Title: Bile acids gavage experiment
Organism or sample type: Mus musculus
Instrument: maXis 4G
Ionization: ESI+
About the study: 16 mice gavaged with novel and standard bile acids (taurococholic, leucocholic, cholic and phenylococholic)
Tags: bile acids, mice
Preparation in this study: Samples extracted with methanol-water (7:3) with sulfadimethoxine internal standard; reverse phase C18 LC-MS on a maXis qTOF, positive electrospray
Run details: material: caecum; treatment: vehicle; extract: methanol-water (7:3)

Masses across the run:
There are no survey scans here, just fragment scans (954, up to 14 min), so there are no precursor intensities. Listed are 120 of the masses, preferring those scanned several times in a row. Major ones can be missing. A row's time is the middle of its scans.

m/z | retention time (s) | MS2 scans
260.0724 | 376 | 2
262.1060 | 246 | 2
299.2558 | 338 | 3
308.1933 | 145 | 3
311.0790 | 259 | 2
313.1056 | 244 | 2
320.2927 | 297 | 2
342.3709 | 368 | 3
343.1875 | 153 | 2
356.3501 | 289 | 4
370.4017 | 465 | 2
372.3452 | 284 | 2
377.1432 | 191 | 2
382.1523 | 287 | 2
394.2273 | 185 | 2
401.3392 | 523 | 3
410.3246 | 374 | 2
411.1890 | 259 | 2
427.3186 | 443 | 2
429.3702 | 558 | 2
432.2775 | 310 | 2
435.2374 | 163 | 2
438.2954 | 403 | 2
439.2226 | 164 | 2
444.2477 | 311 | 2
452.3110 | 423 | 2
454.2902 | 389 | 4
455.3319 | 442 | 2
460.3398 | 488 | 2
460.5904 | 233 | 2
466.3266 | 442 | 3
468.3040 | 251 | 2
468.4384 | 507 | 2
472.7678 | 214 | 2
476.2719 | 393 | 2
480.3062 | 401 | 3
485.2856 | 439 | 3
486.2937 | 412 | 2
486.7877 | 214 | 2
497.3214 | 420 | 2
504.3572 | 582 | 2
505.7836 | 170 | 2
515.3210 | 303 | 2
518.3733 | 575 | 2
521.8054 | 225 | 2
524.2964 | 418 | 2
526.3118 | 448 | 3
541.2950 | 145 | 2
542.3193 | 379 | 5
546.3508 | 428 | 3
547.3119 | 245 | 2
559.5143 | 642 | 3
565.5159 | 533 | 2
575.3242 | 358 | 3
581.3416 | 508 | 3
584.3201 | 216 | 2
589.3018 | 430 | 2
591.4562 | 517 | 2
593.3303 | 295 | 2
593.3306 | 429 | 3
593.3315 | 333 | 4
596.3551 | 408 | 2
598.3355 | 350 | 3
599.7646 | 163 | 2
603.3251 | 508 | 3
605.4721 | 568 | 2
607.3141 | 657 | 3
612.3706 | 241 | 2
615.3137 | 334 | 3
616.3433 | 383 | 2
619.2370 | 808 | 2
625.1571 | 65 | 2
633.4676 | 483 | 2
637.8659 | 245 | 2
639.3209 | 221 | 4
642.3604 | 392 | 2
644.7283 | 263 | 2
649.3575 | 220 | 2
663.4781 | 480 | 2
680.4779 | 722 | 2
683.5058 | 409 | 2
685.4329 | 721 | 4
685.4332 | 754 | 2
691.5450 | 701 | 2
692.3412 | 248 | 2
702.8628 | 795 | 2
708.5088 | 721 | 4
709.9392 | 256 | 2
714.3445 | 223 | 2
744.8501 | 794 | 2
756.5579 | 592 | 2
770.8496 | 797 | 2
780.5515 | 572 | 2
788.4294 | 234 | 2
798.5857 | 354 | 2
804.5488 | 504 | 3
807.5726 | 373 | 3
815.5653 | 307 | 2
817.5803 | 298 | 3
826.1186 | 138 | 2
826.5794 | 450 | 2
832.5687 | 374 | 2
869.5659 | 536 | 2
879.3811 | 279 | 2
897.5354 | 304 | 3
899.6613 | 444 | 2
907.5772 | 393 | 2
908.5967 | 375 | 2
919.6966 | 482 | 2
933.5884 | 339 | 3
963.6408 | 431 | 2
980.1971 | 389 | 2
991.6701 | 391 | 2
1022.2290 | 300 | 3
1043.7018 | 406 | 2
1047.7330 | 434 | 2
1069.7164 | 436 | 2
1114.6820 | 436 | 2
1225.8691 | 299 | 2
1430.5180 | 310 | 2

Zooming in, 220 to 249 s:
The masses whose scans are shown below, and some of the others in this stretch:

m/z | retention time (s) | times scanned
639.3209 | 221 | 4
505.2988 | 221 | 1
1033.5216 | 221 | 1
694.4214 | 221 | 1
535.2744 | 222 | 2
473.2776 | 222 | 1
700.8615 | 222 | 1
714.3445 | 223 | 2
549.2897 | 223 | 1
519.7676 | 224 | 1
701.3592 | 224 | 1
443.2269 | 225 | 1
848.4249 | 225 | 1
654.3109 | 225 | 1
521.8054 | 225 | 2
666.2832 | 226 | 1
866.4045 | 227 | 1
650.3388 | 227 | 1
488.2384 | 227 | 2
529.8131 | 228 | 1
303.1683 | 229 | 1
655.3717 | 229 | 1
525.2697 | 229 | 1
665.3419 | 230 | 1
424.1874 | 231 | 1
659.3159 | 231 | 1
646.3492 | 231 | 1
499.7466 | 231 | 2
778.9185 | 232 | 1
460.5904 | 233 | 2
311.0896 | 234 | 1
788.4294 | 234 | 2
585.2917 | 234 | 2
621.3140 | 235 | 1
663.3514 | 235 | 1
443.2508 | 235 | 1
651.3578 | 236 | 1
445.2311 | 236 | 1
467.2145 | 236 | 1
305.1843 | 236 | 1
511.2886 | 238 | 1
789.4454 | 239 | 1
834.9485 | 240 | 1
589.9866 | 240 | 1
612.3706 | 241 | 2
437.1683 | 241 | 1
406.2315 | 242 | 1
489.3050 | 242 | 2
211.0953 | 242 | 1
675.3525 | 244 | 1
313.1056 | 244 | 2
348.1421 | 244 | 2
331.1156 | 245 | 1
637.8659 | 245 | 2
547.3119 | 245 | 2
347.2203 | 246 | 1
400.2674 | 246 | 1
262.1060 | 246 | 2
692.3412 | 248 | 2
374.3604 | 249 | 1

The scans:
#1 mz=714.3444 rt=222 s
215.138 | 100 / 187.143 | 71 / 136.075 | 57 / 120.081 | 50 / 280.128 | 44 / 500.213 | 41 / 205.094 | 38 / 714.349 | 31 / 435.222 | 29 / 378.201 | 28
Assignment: Likely formula C34H47N7O10 ([M+H]+, ion C34H48N7O10+). Confidence 0.95.
Assigned peaks: m/z 714.349 precursor; m/z 205.094 C6H13N4O4+; m/z 136.075 C8H10NO+; m/z 120.081 C8H10N+

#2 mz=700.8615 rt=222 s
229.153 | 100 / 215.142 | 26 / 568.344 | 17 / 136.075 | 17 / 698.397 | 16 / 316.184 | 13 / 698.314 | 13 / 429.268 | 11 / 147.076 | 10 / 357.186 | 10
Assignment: By mass alone: 147.076 C5H11N2O3+.

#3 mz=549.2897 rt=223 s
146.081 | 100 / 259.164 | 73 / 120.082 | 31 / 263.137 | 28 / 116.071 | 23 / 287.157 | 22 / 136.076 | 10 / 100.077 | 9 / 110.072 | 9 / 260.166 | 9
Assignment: Tentative composition C27H41N4O8+. Confidence 0.63.
Assigned peaks: m/z 259.164 C12H23N2O4+; m/z 146.081 C6H12NO3+; m/z 136.076 C8H10NO+; m/z 120.082 C8H10N+; m/z 116.071 C5H10NO2+; m/z 110.072 C5H8N3+; m/z 100.077 C5H10NO+

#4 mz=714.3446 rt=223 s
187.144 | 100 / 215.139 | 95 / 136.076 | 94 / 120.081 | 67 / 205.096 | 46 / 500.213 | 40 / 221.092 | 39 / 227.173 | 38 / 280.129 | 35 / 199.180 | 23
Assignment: Likely formula C34H47N7O10 ([M+H]+, ion C34H48N7O10+). Confidence 0.93.
Assigned peaks: m/z 280.129 C13H18N3O4+; m/z 221.092 C11H13N2O3+; m/z 215.139 C10H19N2O3+; m/z 199.180 C11H23N2O+; m/z 187.144 C9H19N2O2+; m/z 136.076 C8H10NO+; m/z 120.081 C8H10N+

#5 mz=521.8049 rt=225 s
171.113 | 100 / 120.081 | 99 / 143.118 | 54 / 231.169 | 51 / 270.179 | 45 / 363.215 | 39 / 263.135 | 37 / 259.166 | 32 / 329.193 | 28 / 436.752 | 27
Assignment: By mass alone: 120.081 C8H10N+.

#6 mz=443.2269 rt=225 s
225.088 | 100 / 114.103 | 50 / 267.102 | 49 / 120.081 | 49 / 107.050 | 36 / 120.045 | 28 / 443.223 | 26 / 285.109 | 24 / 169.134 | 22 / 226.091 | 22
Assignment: Likely formula C23H30N4O5 ([M+H]+, ion C23H31N4O5+). A better scan would help confirm this. Confidence 0.85.
Assigned peaks: m/z 267.102 C17H15O3+; m/z 225.088 C10H13N2O4+; m/z 169.134 C9H17N2O+; m/z 120.081 C8H10N+; m/z 120.045 C7H6NO+; m/z 114.103 C5H12N3+; m/z 107.050 C7H7O+

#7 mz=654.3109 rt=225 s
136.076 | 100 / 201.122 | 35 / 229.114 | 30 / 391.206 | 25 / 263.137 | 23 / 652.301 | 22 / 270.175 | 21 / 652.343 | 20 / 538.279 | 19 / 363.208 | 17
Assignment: Tentative composition C33H44N5O9+. Confidence 0.53.
Assigned peaks: m/z 391.206 C17H31N2O8+; m/z 363.208 C23H27N2O2+; m/z 263.137 C9H19N4O5+; m/z 229.114 C5H17N4O6+; m/z 136.076 C8H10NO+

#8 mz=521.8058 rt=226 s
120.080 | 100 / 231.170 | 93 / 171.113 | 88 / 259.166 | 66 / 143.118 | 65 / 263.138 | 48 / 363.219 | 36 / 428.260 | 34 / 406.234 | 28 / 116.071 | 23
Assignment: By mass alone: 116.071 C5H10NO2+.

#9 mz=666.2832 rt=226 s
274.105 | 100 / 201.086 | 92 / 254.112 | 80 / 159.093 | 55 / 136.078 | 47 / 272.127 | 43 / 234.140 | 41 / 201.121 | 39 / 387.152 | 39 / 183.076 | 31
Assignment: Unknown.

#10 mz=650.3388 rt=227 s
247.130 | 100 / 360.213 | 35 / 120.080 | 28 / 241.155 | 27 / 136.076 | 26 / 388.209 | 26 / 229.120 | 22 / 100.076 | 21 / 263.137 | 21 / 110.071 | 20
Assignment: Likely formula C31H47N5O10 ([M+H]+, ion C31H48N5O10+). A better scan would help confirm this. Confidence 0.71.
Assigned peaks: m/z 388.209 C17H30N3O7+; m/z 360.213 C16H30N3O6+; m/z 247.130 C10H19N2O5+; m/z 241.155 C12H21N2O3+; m/z 229.120 C10H17N2O4+; m/z 136.076 C8H10NO+; m/z 120.080 C8H10N+; m/z 110.071 C5H8N3+; m/z 100.076 C5H10NO+

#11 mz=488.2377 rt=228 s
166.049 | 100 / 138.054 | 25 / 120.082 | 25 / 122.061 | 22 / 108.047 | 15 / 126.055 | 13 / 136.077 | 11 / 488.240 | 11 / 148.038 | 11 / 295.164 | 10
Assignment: By mass alone: 136.077 C8H10NO+, 122.061 C7H8NO+, 120.082 C8H10N+.

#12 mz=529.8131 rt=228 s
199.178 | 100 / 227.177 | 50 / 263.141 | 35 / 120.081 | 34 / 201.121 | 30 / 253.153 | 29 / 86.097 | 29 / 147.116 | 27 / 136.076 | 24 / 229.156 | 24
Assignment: By mass alone: 120.081 C8H10N+, 86.097 C5H12N+.

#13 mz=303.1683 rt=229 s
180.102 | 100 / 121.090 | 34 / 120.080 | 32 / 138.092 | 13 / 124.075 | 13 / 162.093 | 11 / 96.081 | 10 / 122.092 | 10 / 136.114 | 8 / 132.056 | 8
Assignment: Likely formula C17H22N2O3 ([M+H]+, ion C17H23N2O3+). A better scan would help confirm this. Confidence 0.77.
Assigned peaks: m/z 180.102 C10H14NO2+; m/z 162.093 C10H12NO+; m/z 138.092 C8H12NO+; m/z 124.075 C7H10NO+; m/z 120.080 C8H10N+; m/z 96.081 C6H10N+

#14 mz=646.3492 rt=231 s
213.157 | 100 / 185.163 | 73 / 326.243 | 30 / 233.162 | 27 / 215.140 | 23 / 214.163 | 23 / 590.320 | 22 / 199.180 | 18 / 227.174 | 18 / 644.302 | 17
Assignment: No confident match or formula.

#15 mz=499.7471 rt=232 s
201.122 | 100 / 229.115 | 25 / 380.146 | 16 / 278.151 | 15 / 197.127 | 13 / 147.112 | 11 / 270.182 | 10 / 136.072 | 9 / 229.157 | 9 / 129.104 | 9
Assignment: By mass alone: 147.112 C6H15N2O2+.

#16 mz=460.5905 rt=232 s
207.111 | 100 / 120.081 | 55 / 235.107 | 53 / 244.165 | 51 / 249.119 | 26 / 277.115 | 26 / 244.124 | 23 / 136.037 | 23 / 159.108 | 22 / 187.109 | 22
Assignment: By mass alone: 120.081 C8H10N+.

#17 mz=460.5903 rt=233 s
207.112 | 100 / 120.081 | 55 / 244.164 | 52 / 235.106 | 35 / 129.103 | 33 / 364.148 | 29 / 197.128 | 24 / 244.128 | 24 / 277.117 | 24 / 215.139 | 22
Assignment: By mass alone: 120.081 C8H10N+.

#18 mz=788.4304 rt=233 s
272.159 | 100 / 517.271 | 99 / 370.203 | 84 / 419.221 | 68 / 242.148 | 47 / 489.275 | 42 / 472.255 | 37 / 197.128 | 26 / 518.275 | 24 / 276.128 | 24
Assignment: No confident match or formula.

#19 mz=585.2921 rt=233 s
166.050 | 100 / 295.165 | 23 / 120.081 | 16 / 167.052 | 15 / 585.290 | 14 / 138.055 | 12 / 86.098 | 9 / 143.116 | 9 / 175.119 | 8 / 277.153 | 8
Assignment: By mass alone: 120.081 C8H10N+.

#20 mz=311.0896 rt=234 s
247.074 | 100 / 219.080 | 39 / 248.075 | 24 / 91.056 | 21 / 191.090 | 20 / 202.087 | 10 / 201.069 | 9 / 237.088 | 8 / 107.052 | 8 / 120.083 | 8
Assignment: Likely formula C18H14O5 ([M+H]+, ion C18H15O5+). Confidence 0.75.
Assigned peaks: m/z 247.074 C17H11O2+ (CH2O2 + H2O lost); m/z 219.080 C16H11O+ (C2H4O4 lost); m/z 201.069 C16H9+

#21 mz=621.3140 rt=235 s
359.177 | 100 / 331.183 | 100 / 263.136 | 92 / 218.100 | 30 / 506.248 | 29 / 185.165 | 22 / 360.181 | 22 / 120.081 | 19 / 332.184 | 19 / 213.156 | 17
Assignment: Likely formula C30H44N4O10 ([M+H]+, ion C30H45N4O10+). A better scan would help confirm this. Confidence 0.76.
Assigned peaks: m/z 506.248 C25H36N3O8+; m/z 359.177 C11H27N4O9+; m/z 263.136 C9H19N4O5+; m/z 185.165 C10H21N2O+; m/z 120.081 C8H10N+

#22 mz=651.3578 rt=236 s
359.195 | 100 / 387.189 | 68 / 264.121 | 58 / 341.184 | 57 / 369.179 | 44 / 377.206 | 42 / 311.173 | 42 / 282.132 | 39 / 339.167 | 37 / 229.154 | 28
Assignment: Likely formula C32H50N4O10 ([M+H]+, ion C32H51N4O10+). Confidence 0.94. Class: Carboxylic acids and derivatives.
Assigned peaks: m/z 387.189 C16H27N4O7+; m/z 229.154 C11H21N2O3+
Chance of each structure for C32H50N4O10 [M+H]+: CC(C)CC(NC(=O)C(Cc1ccccc1)NCC(=O)C(O)C(O)C(O)CO)C(=O)NC(CC(C)C)C(=O)N1CCCC1C(=O)O (in silico) 18%; none of these 82%

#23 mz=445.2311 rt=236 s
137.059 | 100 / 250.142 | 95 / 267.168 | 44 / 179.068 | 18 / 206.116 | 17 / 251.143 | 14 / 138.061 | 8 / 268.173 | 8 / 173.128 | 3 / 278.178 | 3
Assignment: [M+H]+ of C24H32N2O6; best candidate, uncertain: JBIR-94, COc1cc(CCC(=O)NCCCCNC(=O)CCc2ccc(O)c(OC)c2)ccc1O. Confidence 0.64. Class: Phenols.
Assigned peaks: m/z 179.068 C5H11N2O5+; m/z 137.059 C8H9O2+
Chance of each structure for C24H32N2O6 [M+H]+: JBIR-94, COc1cc(CCC(=O)NCCCCNC(=O)CCc2ccc(O)c(OC)c2)ccc1O 64%; none of these 36%

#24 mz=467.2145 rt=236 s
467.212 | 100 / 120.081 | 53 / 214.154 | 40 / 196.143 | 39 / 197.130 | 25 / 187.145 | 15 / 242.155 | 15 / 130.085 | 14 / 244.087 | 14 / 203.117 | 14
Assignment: Comes out with scan 23, and together they fit one molecule, C24H32N2O6, as [M+H]+ there and [M+Na]+ here. [M+Na]+ of C24H32N2O6; best candidate, uncertain: JBIR-94, COc1cc(CCC(=O)NCCCCNC(=O)CCc2ccc(O)c(OC)c2)ccc1O. This ion alone may not settle the call. Confidence 0.53.
Assigned peaks: m/z 467.212 precursor; m/z 242.155 C16H20NO+; m/z 203.117 C10H16N2NaO+; m/z 120.081 C8H10N+

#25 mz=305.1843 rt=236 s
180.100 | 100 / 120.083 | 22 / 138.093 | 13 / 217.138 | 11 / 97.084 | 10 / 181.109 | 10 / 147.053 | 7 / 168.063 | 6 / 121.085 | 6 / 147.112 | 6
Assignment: By mass alone: 147.112 C6H15N2O2+.

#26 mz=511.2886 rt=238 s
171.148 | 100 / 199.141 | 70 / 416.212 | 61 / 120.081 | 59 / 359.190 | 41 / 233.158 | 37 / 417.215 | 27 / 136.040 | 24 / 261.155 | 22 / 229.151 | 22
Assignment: Likely formula C26H40N4O5 ([M+Na]+, ion C26H40N4NaO5+). Confidence 0.88. Class: Polypeptides. This ion alone may not settle the call.
Assigned peaks: m/z 229.151 C9H22N2NaO3+; m/z 199.141 C8H20N2NaO2+; m/z 136.040 C7H6NO2+; m/z 120.081 C8H10N+

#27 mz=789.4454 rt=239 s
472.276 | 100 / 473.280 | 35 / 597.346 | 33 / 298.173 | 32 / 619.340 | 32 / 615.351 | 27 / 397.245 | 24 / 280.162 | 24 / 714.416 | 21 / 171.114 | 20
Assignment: Likely formula C38H60N8O10 ([M+H]+, ion C38H61N8O10+). Confidence 0.93. Class: Polypeptides.
Assigned peaks: m/z 714.416 C36H56N7O8+ (C2H5NO2 lost); m/z 298.173 C9H24N5O6+; m/z 280.162 C9H22N5O5+; m/z 171.114 C8H15N2O2+

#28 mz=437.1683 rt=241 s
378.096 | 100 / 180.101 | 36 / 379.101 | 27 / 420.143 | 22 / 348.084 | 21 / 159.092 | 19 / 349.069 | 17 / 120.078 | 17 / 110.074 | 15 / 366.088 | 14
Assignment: Mass differences fit NH3 to 420.143, C3H9N to 378.096.

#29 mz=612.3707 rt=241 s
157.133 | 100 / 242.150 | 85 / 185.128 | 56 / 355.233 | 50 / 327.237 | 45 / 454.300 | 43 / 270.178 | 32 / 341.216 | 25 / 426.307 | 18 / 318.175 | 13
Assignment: Likely formula C28H49N7O8 ([M+H]+, ion C28H50N7O8+). A better scan would help confirm this. Confidence 0.72.
Assigned peaks: m/z 454.300 C17H40N7O7+; m/z 318.175 C7H24N7O7+; m/z 270.178 C8H24N5O5+; m/z 242.150 C11H20N3O3+; m/z 185.128 C9H17N2O2+; m/z 157.133 C8H17N2O+

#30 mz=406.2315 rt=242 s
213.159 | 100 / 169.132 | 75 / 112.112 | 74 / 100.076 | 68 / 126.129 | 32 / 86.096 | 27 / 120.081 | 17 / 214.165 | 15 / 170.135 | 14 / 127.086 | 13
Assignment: Tentative composition C21H32N3O5+. Confidence 0.71.
Assigned peaks: m/z 213.159 C11H21N2O2+; m/z 127.086 C6H11N2O+; m/z 126.129 C8H16N+; m/z 120.081 C8H10N+; m/z 112.112 C7H14N+; m/z 100.076 C5H10NO+; m/z 86.096 C5H12N+

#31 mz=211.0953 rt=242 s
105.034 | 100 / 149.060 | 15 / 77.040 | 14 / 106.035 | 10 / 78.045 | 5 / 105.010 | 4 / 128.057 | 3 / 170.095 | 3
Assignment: [M+H]+ of C11H14O4, probably 2-(2-Hydroxyethoxy)ethyl benzoate, O=C(OCCOCCO)c1ccccc1. Confidence 0.72. Class: Benzene and substituted derivatives.
Assigned peaks: m/z 149.060 C9H9O2+ (*CCOC(=O)c1ccccc1); m/z 105.034 C7H5O+ benzoyl
Chance of each structure for C11H14O4 [M+H]+: 2-(2-Hydroxyethoxy)ethyl benzoate, O=C(OCCOCCO)c1ccccc1 72%; none of these 28%

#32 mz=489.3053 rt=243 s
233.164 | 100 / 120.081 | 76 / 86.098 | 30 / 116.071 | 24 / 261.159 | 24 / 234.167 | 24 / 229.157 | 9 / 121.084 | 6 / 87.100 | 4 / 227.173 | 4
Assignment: Comes out with scan 26, and together they fit one molecule, C26H40N4O5, as [M+Na]+ there and [M+H]+ here. The ion is then C26H41N4O5+.
Assigned peaks: m/z 261.159 C15H21N2O2+; m/z 233.164 C14H21N2O+; m/z 120.081 C8H10N+; m/z 116.071 C5H10NO2+; m/z 86.098 C5H12N+

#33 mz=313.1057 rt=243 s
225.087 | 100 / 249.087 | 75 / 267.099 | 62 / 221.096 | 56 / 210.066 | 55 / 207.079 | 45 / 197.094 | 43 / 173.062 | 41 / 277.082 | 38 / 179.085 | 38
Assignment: The ion is C18H17O5+. A better scan would help confirm this.

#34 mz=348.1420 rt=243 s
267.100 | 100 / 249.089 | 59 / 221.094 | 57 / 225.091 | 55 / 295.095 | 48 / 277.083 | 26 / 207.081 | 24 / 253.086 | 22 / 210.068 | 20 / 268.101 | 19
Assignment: Likely formula C18H18O6 ([M+NH4]+, ion C18H22NO6+). Confidence 0.95.
Assigned peaks: m/z 267.100 C17H15O3+; m/z 253.086 C16H13O3+; m/z 225.091 C15H13O2+; m/z 207.081 C15H11O+

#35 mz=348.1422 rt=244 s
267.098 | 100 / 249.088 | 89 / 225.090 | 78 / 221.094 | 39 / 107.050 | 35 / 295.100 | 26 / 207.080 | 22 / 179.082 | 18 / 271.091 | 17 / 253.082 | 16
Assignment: The ion is C18H22NO6+. A better scan would help confirm this. Much of the strong signal is not assigned to this ion.

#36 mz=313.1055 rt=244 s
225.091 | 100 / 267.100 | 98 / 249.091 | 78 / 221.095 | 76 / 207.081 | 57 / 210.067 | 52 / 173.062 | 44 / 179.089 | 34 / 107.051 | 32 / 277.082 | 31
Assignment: The ion is C18H17O5+. A better scan would help confirm this.

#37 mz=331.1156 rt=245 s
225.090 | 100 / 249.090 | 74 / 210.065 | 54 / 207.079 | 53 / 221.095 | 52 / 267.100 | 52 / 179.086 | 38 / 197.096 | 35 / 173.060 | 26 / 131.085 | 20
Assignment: Appears at about the same time as scan 34, and together they fit one molecule, C18H18O6, as [M+NH4]+ there and [M+H]+ here. The ion is then C18H19O6+.
Assigned peaks: m/z 267.100 C17H15O3+ (CH2O2 + H2O lost); m/z 249.090 C17H13O2+; m/z 225.090 C15H13O2+; m/z 221.095 C16H13O+; m/z 197.096 C14H13O+; m/z 179.086 C14H11+; m/z 173.060 C11H9O2+; m/z 131.085 C10H11+

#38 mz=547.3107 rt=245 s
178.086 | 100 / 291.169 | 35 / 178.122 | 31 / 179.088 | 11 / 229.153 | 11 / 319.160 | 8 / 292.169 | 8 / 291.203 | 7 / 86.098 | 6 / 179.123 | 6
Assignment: Likely formula C28H42N4O7 ([M+H]+, ion C28H43N4O7+). Confidence 0.91.
Assigned peaks: m/z 319.160 C12H23N4O6+; m/z 292.169 C20H22NO+; m/z 291.203 C12H27N4O4+; m/z 178.086 C10H12NO2+

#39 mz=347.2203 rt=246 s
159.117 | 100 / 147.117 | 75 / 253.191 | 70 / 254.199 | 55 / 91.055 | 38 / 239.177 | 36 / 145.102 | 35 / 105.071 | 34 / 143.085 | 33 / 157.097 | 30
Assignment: Likely formula C21H30O4 ([M+H]+, ion C21H31O4+). Much of the strong signal is not assigned to this ion.

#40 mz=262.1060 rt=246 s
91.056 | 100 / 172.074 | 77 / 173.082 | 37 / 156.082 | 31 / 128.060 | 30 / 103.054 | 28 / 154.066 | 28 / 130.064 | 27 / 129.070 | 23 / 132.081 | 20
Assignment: Likely formula C14H15NO4 ([M+H]+, ion C14H16NO4+). A better scan would help confirm this. Confidence 0.85.
Assigned peaks: m/z 173.082 C8H13O4+ (C6H3N lost); m/z 156.082 C11H10N+; m/z 154.066 C11H8N+; m/z 132.081 C9H10N+; m/z 129.070 C10H9+; m/z 103.054 C8H7+; m/z 91.056 C7H7+

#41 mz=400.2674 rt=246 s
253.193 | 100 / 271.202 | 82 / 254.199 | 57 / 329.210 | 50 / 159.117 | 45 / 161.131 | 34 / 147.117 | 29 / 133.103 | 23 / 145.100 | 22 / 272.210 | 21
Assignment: By mass alone: 159.117 C12H15+, 147.117 C11H15+, 133.103 C10H13+.

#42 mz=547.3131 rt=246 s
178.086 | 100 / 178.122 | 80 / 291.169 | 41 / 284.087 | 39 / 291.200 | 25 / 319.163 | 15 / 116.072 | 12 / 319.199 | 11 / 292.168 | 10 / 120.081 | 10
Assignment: Likely formula C28H42N4O7 ([M+H]+, ion C28H43N4O7+). A better scan would help confirm this. Confidence 0.88.
Assigned peaks: m/z 319.199 C13H27N4O5+; m/z 284.087 C11H14N3O6+; m/z 178.086 C10H12NO2+; m/z 120.081 C8H10N+; m/z 116.072 C5H10NO2+

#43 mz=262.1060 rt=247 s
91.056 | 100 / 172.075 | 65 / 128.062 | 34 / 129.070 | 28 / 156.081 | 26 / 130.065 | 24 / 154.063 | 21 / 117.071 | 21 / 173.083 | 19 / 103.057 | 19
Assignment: Likely formula C14H15NO4 ([M+H]+, ion C14H16NO4+). A better scan would help confirm this. Confidence 0.85.
Assigned peaks: m/z 172.075 C11H10NO+ (C3H6O3 lost); m/z 156.081 C11H10N+; m/z 130.065 C9H8N+; m/z 129.070 C10H9+; m/z 117.071 C9H9+

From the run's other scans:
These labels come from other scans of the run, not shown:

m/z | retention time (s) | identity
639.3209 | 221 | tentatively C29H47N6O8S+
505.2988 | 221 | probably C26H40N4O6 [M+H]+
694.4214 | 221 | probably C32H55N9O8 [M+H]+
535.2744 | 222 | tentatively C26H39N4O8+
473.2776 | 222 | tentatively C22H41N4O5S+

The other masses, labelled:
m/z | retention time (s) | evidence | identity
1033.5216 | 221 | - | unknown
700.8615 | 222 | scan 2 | unknown
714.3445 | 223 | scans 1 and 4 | probably C34H47N7O10 [M+H]+
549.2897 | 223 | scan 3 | tentatively C27H41N4O8+
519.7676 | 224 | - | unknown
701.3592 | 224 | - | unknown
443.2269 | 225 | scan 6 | probably C23H30N4O5 [M+H]+
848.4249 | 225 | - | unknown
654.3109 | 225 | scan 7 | tentatively C33H44N5O9+
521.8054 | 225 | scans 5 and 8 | unknown
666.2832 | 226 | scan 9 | unknown
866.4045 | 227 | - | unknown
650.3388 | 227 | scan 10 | probably C31H47N5O10 [M+H]+
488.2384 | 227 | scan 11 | unknown
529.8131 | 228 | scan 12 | unknown
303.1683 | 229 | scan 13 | probably C17H22N2O3 [M+H]+
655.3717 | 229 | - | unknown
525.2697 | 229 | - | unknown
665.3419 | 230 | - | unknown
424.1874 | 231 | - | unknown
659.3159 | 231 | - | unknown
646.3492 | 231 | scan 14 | unknown
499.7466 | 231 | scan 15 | unknown
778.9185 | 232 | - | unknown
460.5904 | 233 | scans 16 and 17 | unknown
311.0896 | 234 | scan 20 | probably C18H14O5 [M+H]+
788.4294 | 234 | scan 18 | unknown
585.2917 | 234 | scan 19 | unknown
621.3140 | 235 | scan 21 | probably C30H44N4O10 [M+H]+
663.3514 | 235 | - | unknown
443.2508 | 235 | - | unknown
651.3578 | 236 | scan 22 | probably C32H50N4O10 [M+H]+
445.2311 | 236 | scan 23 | tentatively JBIR-94, C24H32N2O6 [M+H]+
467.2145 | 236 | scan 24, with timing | probably [M+Na]+ of the molecule that gives 445.2311 (tentatively JBIR-94)
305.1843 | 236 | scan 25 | unknown
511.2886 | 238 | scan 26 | probably C26H40N4O5 [M+Na]+
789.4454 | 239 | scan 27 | probably C38H60N8O10 [M+H]+
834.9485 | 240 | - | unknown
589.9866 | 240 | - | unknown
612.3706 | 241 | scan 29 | probably C28H49N7O8 [M+H]+
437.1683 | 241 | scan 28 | unknown
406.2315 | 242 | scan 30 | tentatively C21H32N3O5+
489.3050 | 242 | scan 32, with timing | probably [M+H]+ of the molecule that gives 511.2886 (C26H40N4O5)
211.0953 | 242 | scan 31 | likely 2-(2-Hydroxyethoxy)ethyl benzoate, C11H14O4 [M+H]+, usually a lab contaminant
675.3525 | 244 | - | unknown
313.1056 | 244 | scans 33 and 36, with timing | probably [M+H-H2O]+ of the molecule that gives 331.1156 (C18H18O6)
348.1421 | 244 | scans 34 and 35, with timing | probably [M+NH4]+ of the molecule that gives 331.1156 (C18H18O6)
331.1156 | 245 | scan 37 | probably C18H18O6 [M+H]+
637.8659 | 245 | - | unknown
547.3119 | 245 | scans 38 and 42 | probably C28H42N4O7 [M+H]+
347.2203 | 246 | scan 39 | probably C21H30O4 [M+H]+ (the spectrum may be mixed)
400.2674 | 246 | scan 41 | unknown
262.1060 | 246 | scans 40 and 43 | probably C14H15NO4 [M+H]+
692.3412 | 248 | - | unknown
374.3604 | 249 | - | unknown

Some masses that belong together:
- At 236 s, 2 masses probably come from one molecule, tentatively JBIR-94 (C24H32N2O6): 445.2311 [M+H]+ and 467.2145 [M+Na]+.
- At 238 s, 2 masses probably come from one molecule, C26H40N4O5: 511.2886 [M+Na]+ and 489.3050 [M+H]+.
- At 245 s, 3 masses probably come from one molecule, C18H18O6: 331.1156 [M+H]+, 348.1421 [M+NH4]+ and 313.1056 [M+H-H2O]+.